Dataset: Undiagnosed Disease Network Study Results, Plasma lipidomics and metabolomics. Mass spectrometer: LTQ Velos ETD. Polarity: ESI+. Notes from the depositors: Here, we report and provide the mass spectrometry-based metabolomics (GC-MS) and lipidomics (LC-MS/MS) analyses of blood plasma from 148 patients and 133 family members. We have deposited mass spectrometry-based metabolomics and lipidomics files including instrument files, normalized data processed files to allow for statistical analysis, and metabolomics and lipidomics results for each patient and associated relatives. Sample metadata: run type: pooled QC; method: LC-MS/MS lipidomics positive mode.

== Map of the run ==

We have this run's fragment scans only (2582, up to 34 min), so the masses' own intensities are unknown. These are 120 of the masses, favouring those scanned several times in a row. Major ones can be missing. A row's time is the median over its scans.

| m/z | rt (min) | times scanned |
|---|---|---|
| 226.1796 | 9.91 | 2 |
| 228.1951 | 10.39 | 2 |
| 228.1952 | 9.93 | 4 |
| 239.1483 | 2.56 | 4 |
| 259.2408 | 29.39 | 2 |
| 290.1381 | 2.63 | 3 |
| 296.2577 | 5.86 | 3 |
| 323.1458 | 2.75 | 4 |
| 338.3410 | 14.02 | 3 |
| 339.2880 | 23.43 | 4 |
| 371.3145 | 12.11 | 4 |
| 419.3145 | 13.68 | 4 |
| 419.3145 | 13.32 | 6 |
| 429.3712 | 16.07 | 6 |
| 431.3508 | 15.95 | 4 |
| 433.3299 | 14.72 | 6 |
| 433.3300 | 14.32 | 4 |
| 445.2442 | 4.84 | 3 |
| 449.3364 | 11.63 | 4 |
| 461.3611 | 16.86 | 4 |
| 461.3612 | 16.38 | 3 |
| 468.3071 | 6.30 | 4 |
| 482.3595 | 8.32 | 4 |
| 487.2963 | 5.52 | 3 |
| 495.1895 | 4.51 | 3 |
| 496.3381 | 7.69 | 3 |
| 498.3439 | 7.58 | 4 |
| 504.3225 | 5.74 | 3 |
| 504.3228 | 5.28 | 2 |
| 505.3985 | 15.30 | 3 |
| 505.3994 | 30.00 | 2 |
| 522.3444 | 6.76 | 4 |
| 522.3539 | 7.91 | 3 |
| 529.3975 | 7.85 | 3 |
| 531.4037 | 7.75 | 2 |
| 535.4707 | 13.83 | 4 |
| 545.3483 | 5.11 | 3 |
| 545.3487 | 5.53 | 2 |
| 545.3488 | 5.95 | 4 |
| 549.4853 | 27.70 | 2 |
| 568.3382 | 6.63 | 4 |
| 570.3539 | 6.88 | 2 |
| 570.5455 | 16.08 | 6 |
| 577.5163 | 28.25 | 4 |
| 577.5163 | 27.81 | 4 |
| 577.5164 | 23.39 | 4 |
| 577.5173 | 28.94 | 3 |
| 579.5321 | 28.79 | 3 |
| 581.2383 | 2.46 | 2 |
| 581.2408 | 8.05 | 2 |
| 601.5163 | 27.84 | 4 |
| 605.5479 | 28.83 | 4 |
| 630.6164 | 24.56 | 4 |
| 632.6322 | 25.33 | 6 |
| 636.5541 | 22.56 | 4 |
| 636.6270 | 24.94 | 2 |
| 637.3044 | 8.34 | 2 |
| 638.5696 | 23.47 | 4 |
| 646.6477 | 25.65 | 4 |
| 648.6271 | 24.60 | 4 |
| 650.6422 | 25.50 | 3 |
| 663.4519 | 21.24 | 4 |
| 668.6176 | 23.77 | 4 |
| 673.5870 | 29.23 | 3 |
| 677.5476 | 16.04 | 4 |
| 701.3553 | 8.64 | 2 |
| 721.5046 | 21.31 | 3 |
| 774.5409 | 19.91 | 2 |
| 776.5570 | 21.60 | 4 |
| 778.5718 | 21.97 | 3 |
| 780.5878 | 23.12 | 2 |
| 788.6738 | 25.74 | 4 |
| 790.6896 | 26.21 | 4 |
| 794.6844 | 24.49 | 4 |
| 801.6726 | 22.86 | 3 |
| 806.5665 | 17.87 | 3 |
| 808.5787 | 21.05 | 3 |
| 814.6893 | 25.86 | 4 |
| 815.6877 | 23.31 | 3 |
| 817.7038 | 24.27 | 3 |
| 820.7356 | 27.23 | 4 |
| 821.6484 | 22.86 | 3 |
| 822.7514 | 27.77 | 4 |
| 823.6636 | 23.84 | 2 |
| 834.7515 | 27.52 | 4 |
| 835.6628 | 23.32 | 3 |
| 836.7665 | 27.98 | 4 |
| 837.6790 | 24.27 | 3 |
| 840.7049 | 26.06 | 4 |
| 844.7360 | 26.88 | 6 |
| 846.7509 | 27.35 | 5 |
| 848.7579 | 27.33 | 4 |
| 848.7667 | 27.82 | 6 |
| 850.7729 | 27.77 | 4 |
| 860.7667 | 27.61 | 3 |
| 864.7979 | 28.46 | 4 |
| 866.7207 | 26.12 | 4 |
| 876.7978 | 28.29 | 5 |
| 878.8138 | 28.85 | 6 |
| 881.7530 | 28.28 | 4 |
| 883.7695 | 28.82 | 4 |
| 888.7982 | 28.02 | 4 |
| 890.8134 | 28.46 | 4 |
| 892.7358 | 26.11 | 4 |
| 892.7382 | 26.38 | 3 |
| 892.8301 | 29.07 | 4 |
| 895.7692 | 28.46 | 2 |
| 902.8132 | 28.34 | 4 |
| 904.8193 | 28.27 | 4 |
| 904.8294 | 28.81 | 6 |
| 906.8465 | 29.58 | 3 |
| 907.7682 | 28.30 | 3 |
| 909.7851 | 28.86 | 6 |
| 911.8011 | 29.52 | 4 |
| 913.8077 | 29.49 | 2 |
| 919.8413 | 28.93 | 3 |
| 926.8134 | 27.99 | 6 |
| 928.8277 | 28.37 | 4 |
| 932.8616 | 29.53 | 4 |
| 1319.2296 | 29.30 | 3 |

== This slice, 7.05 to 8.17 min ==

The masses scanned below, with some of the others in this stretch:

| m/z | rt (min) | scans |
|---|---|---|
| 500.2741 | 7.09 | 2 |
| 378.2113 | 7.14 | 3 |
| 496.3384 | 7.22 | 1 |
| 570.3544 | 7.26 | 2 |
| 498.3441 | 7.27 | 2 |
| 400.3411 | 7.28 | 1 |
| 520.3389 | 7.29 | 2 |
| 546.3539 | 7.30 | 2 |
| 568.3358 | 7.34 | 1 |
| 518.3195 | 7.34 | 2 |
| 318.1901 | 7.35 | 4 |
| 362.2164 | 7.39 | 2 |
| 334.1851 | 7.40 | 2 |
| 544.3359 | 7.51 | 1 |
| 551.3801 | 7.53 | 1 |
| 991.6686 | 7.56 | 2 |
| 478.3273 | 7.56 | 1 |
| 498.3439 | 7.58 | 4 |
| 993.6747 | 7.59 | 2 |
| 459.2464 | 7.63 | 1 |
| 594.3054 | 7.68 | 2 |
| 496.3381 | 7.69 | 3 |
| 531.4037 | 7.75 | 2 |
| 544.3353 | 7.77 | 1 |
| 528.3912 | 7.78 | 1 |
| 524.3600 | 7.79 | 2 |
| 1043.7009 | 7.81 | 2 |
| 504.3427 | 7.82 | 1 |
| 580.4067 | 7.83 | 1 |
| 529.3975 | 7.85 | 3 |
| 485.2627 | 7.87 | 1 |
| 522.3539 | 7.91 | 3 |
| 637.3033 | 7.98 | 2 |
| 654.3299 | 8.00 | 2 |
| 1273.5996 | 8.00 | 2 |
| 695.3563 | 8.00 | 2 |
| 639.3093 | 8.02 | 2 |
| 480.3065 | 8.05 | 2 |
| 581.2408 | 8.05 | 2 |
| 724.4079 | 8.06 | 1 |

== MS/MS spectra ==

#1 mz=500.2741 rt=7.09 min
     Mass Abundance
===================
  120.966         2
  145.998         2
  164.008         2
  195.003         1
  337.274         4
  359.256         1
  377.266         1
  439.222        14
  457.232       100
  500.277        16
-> A weak lead: LPE 18:2, C23H44NO7P, [M+Na]+.
Peak formulas, by exact mass:
- 439.222: C21H37NaO6P+
- 457.232: C21H39NaO7P+
- 500.277: precursor

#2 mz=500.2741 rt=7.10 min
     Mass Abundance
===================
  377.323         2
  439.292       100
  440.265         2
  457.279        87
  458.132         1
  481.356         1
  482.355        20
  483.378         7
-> The ion is C23H44NNaO7P+. A better scan would help confirm this.

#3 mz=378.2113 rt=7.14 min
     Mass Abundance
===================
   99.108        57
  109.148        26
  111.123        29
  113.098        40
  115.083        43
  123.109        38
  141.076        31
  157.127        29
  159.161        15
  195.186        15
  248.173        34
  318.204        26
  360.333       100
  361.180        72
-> Ion formula probably C17H32NO8+. A better scan would help confirm this.

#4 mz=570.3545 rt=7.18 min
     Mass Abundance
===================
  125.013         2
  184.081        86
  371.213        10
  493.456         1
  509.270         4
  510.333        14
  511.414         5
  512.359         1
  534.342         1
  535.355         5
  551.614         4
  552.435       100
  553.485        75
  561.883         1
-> Ion formula probably C30H53NO7P+. A better scan would help confirm this. Much of the strong signal is not assigned to this ion.

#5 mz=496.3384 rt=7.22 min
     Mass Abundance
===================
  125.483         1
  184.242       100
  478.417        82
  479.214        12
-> Ion formula probably C24H51NO7P+. Much of the strong signal is not assigned to this ion.

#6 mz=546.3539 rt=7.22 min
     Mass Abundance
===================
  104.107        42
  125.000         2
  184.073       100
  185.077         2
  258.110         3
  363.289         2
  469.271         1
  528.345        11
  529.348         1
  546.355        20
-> lysophosphatidylcholine; LPC 20:3; C28H52NO7P; [M+H]+.
Peak formulas, by exact mass:
- 104.107: C5H14NO+
- 184.073: C5H15NO4P+
- 528.345: C28H51NO6P+
- 546.355: precursor

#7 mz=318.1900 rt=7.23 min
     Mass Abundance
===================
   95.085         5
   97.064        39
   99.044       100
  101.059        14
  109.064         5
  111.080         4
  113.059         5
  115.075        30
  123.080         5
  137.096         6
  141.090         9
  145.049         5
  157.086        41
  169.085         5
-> Likely formula C15H24O6 ([M+NH4]+, ion C15H28NO6+).
Ranked candidates for C15H24O6 [M+NH4]+:
- CC=COC1C(C2COC(C)(C)O2)OC2OC(C)(C)OC21 (0.11)
- something else (0.89)
Peak formulas, by exact mass:
- 95.085: C7H11+
- 97.064: C6H9O+
- 99.044: C5H7O2+
- 101.059: C5H9O2+
- 109.064: C7H9O+
- 111.080: C7H11O+
- 113.059: C6H9O2+
- 115.075: C6H11O2+
- 123.080: C8H11O+
- 137.096: C9H13O+
- 141.090: C8H13O2+
- 145.049: C6H9O4+
- 157.086: C8H13O3+
- 169.085: C9H13O3+

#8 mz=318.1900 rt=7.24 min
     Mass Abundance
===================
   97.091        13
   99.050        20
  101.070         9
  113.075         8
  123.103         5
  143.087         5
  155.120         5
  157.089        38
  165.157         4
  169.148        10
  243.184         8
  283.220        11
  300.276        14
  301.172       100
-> The ion is C15H28NO6+. A better scan would help confirm this. Much of the strong signal is not assigned to this ion.

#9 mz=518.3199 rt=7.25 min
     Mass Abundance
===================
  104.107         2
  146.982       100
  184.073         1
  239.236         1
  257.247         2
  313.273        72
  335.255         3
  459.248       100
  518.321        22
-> A weak lead: LPC 16:0, C24H50NO7P, [M+Na]+.
Peak formulas, by exact mass:
- 146.982: C2H5NaO4P+
- 313.273: C19H37O3+
- 459.248: C21H41NaO7P+
- 518.321: precursor

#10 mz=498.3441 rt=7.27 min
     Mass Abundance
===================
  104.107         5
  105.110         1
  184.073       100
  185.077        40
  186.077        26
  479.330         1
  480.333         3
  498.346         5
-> Ion formula probably C24H51NO7P+. What was isolated is the M+2 isotope of that ion.

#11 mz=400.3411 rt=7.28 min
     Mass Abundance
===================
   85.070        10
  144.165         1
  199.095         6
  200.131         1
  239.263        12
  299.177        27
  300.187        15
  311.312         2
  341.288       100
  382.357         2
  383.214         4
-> The ion is C23H46NO4+. Much of the strong signal is not assigned to this ion.

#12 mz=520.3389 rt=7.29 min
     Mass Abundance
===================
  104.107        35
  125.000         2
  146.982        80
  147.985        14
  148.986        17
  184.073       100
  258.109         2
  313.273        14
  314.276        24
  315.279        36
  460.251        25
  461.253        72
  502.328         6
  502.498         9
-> A weak lead: LPC 18:2, C26H50NO7P, [M+H]+.

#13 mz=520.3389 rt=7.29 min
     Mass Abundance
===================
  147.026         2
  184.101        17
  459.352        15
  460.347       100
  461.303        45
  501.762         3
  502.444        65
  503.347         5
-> The ion is C26H51NO7P+. A better scan would help confirm this. Much of the strong signal is not assigned to this ion.

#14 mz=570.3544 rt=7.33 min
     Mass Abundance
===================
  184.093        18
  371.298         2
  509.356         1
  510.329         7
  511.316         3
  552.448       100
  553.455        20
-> The ion is C30H53NO7P+. A better scan would help confirm this. Much of the strong signal is not assigned to this ion.

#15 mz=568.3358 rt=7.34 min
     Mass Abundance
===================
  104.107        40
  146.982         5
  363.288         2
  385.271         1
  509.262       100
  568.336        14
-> Elutes with scan 6, and the two masses fit one molecule, C28H52NO7P, as [M+H]+ there and [M+Na]+ here. So this ion is probably C28H52NNaO7P+.
Peak formulas, by exact mass:
- 104.107: C5H14NO+
- 146.982: C2H5NaO4P+
- 509.262: C25H43NaO7P+
- 568.336: precursor

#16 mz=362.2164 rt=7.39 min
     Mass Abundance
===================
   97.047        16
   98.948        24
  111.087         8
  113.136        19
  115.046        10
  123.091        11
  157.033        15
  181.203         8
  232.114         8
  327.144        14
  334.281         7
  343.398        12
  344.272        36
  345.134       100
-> The ion is C17H32NO7+. A better scan would help confirm this. Much of the strong signal is not assigned to this ion.

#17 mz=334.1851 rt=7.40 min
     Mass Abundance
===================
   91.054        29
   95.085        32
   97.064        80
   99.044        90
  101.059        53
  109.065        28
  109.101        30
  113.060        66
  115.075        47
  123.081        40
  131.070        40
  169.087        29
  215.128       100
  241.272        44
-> Likely formula C15H24O7 ([M+NH4]+, ion C15H28NO7+). A better scan would help confirm this.
Peak formulas, by exact mass:
- 91.054: C7H7+
- 95.085: C7H11+
- 97.064: C6H9O+
- 99.044: C5H7O2+
- 101.059: C5H9O2+
- 109.065: C7H9O+
- 109.101: C8H13+
- 113.060: C6H9O2+
- 115.075: C6H11O2+
- 123.081: C8H11O+
- 131.070: C6H11O3+
- 215.128: C11H19O4+

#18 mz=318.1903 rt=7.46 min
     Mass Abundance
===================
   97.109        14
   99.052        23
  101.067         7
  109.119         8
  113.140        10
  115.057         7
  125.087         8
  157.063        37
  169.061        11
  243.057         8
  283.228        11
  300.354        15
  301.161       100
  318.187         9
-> The ion is C15H28NO6+. A better scan would help confirm this.

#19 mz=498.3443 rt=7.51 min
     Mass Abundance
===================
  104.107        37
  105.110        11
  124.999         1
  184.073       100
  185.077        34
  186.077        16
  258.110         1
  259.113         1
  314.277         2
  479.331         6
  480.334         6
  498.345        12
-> The ion is C24H51NO7P+. What was isolated is the M+2 isotope of that ion.

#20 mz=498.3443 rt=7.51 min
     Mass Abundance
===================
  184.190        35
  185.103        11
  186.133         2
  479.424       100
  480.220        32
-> The ion is C24H51NO7P+. What was isolated is the M+2 isotope of that ion.

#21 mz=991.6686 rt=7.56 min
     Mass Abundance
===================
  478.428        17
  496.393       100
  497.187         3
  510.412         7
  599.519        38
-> The ion is C48H101N2O14P2+. A better scan would help confirm this.
Peak formulas, by exact mass:
- 496.393: C36H50N+
- 510.412: C30H56NO5+

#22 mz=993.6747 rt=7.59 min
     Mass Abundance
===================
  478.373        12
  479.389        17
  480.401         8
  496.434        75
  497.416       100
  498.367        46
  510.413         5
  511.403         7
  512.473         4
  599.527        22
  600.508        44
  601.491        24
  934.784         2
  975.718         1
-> Ion formula probably C48H101N2O14P2+. What was isolated is the M+2 isotope of that ion.

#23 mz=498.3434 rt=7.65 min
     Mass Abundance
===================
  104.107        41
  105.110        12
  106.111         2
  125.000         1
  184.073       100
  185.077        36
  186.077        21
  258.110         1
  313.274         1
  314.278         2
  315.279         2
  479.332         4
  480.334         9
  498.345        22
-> Ion formula probably C24H51NO7P+. What was isolated is the M+2 isotope of that ion.

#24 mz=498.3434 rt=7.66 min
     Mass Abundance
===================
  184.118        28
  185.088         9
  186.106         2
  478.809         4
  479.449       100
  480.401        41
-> Ion formula probably C27H48NO7+. A better scan would help confirm this. Much of the strong signal is not assigned to this ion.

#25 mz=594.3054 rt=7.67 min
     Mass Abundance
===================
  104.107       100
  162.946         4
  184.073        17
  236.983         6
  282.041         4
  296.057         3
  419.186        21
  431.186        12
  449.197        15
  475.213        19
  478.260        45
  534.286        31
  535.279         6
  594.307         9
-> Mass differences fit C2H4O2 to 534.286. Low-mass fragments fit 104.107 C5H14NO+. Possible markers: 104.107 (choline).

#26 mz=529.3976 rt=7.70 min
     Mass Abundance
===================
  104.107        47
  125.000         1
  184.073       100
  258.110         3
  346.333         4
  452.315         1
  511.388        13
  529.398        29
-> Ranked ion formulas (unconfirmed): C32H53N2O4+ 0.86; C25H58N2O7P+ 0.12. If right, neutral C32H52N2O4, [M+H]+. Assuming C32H53N2O4+: fragment formulas: 511.388 C32H51N2O3+, 104.107 C5H14NO+. Mass differences fit H2O to 511.388.

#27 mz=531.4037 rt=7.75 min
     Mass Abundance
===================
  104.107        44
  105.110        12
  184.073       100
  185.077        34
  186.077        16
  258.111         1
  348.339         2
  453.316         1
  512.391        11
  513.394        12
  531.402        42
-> Mass differences fit H2O to 513.394. Low-mass fragments fit 104.107 C5H14NO+. Possible markers: 104.107 (choline).

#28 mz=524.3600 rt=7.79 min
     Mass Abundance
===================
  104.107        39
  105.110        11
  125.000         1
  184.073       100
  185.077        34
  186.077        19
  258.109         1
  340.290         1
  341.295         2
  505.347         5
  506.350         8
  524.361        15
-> Ion formula probably C26H53NO7P+. What was isolated is the M+2 isotope of that ion.

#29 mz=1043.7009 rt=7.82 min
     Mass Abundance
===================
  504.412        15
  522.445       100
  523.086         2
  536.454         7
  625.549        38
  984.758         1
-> The ion is C52H105N2O14P2+. A better scan would help confirm this. Much of the strong signal is not assigned to this ion.

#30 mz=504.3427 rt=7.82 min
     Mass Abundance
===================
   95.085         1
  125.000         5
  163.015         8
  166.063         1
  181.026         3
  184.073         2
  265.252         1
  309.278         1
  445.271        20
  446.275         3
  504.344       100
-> [M+H]+ of LPC O-18:3, C26H50NO6P.
Peak formulas, by exact mass:
- 125.000: C2H6O4P+
- 163.015: C5H8O4P+
- 181.026: C5H10O5P+
- 184.073: C5H15NO4P+
- 265.252: C18H33O+
- 309.278: C20H37O2+
- 445.271: C23H42O6P+
- 504.344: precursor

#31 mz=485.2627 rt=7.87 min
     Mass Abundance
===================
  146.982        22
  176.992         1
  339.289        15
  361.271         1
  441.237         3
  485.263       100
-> Likely formula C23H43O7P ([M+Na]+, ion C23H43NaO7P+).
Ranked candidates for C23H43O7P [M+Na]+:
- CCCCCCCCC=CCCCCCCCC(=O)OCC(O)COP1(=O)OCCO1 (in silico) (0.17)
- C=COP(=O)(O)OCC(O)COC(=O)CCCCCCCC=CCCCCCCCC (in silico) (0.03)
- something else (0.80)
Peak formulas, by exact mass:
- 146.982: C2H5NaO4P+
- 339.289: C21H39O3+
- 485.263: precursor

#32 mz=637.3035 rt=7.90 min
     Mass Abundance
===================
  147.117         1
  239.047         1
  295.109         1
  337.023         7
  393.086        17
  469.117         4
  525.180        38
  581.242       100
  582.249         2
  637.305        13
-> Ion formula probably C33H51O8P2+. Another ion of the same compound would help confirm this.
Peak formulas, by exact mass:
- 337.023: C11H15O8P2+
- 393.086: C15H23O8P2+
- 469.117: C21H27O8P2+
- 525.180: C25H35O8P2+
- 581.242: C29H43O8P2+
- 637.305: precursor

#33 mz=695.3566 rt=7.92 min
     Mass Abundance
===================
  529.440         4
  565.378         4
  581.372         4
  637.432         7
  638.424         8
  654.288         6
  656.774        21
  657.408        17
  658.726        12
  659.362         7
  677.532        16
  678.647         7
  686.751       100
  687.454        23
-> Ion formula probably C35H57N2O8P2+. Another ion of the same compound would help confirm this. Much of the strong signal is not assigned to this ion.

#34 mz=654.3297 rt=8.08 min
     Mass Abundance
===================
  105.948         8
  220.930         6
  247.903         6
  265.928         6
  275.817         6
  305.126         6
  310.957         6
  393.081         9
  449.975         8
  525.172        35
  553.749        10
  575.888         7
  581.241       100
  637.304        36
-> Likely formula C33H50O8P2 ([M+NH4]+, ion C33H54NO8P2+). A better scan would help confirm this.
Ranked candidates for C33H50O8P2 [M+NH4]+:
- CC(C)(C)c1ccc(OP2(=O)OCC3(CO2)COP(=O)(Oc2ccc(C(C)(C)C)cc2C(C)(C)C)OC3)c(C(C)(C)C)c1 (0.28)
- something else (0.72)
Peak formulas, by exact mass:
- 305.126: C10H27O6P2+
- 581.241: C29H43O8P2+
- 637.304: C33H51O8P2+

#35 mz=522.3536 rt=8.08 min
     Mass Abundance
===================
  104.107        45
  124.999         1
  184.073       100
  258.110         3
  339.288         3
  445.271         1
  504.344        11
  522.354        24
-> Lipid: LPC 18:1 (C26H52NO7P, [M+H]+).
Peak formulas, by exact mass:
- 104.107: C5H14NO+
- 184.073: C5H15NO4P+
- 504.344: C26H51NO6P+
- 522.354: precursor

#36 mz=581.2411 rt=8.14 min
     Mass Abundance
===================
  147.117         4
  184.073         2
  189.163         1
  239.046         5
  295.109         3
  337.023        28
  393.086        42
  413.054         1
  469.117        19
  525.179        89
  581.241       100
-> Ranked ion formulas (unconfirmed): C30H37N4O6S+ 0.08. Mass differences fit C4H8 to 525.179.

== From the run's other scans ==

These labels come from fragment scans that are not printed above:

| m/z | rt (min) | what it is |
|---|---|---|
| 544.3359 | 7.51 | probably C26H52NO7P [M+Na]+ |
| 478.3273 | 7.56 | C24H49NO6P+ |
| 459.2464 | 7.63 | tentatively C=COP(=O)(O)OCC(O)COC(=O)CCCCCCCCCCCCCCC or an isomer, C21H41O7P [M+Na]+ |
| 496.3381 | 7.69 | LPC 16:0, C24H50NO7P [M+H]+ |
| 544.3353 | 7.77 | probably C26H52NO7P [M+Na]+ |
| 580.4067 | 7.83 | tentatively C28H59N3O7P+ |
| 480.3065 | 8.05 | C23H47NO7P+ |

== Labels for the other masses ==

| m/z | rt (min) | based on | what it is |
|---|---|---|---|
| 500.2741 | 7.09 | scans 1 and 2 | tentatively LPE 18:2, C23H44NO7P [M+Na]+ |
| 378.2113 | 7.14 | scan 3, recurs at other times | tentatively C17H32NO8+ (perhaps background, or a peak's tail) |
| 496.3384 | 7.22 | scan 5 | tentatively C24H51NO7P+ (the spectrum may be mixed) |
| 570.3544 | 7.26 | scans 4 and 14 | tentatively C30H53NO7P+ (the spectrum may be mixed) |
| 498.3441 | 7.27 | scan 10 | perhaps an isotope peak of C24H51NO7P+ |
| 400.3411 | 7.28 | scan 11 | probably C23H46NO4+ (the spectrum may be mixed) |
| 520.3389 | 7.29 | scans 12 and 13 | tentatively LPC 18:2, C26H50NO7P [M+H]+ |
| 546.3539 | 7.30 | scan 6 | LPC 20:3, C28H52NO7P [M+H]+ |
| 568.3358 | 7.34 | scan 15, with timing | probably [M+Na]+ of the molecule that gives 546.3539 (LPC 20:3) |
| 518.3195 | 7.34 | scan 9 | tentatively LPC 16:0, C24H50NO7P [M+Na]+ |
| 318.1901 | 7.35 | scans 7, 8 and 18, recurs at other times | probably C15H24O6 [M+NH4]+ (perhaps background, or a peak's tail) |
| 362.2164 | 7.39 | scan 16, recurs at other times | probably C17H32NO7+ (the spectrum may be mixed) (perhaps background, or a peak's tail) |
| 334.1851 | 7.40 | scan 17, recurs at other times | probably C15H24O7 [M+NH4]+ (perhaps background, or a peak's tail) |
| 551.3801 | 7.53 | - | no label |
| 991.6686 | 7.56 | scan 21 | probably C48H101N2O14P2+ |
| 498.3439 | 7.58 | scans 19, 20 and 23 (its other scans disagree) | perhaps an isotope peak of C24H51NO7P+ |
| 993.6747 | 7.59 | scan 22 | perhaps an isotope peak of C48H101N2O14P2+ |
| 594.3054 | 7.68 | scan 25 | no label |
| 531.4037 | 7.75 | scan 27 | no label |
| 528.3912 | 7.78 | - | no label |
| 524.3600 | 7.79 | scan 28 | perhaps an isotope peak of C26H53NO7P+ |
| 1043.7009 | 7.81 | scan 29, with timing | probably [2M+H]+ of the molecule that gives 544.3353 (C26H52NO7P) |
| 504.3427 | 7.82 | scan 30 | LPC O-18:3, C26H50NO6P [M+H]+ |
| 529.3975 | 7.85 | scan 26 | no label |
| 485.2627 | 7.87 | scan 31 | probably C23H43O7P [M+Na]+ |
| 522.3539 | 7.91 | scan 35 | LPC 18:1, C26H52NO7P [M+H]+ |
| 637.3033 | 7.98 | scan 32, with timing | probably [M+H]+ of the molecule that gives 654.3299 (C33H50O8P2) |
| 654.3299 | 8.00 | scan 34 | probably C33H50O8P2 [M+NH4]+ |
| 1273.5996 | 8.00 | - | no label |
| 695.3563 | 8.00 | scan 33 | tentatively C35H57N2O8P2+ (the spectrum may be mixed) |
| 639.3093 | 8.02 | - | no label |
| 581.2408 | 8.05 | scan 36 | no label |
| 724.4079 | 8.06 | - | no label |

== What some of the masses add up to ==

- At 7.30 min, 2 masses probably come from one molecule, LPC 20:3 (C28H52NO7P): 546.3539 [M+H]+ and 568.3358 [M+Na]+.
- At 7.77 min, 2 masses probably come from one molecule, C26H52NO7P: 544.3353 [M+Na]+ and 1043.7009 [2M+H]+.
- At 8.00 min, 2 masses probably come from one molecule, C33H50O8P2: 654.3299 [M+NH4]+ and 637.3033 [M+H]+.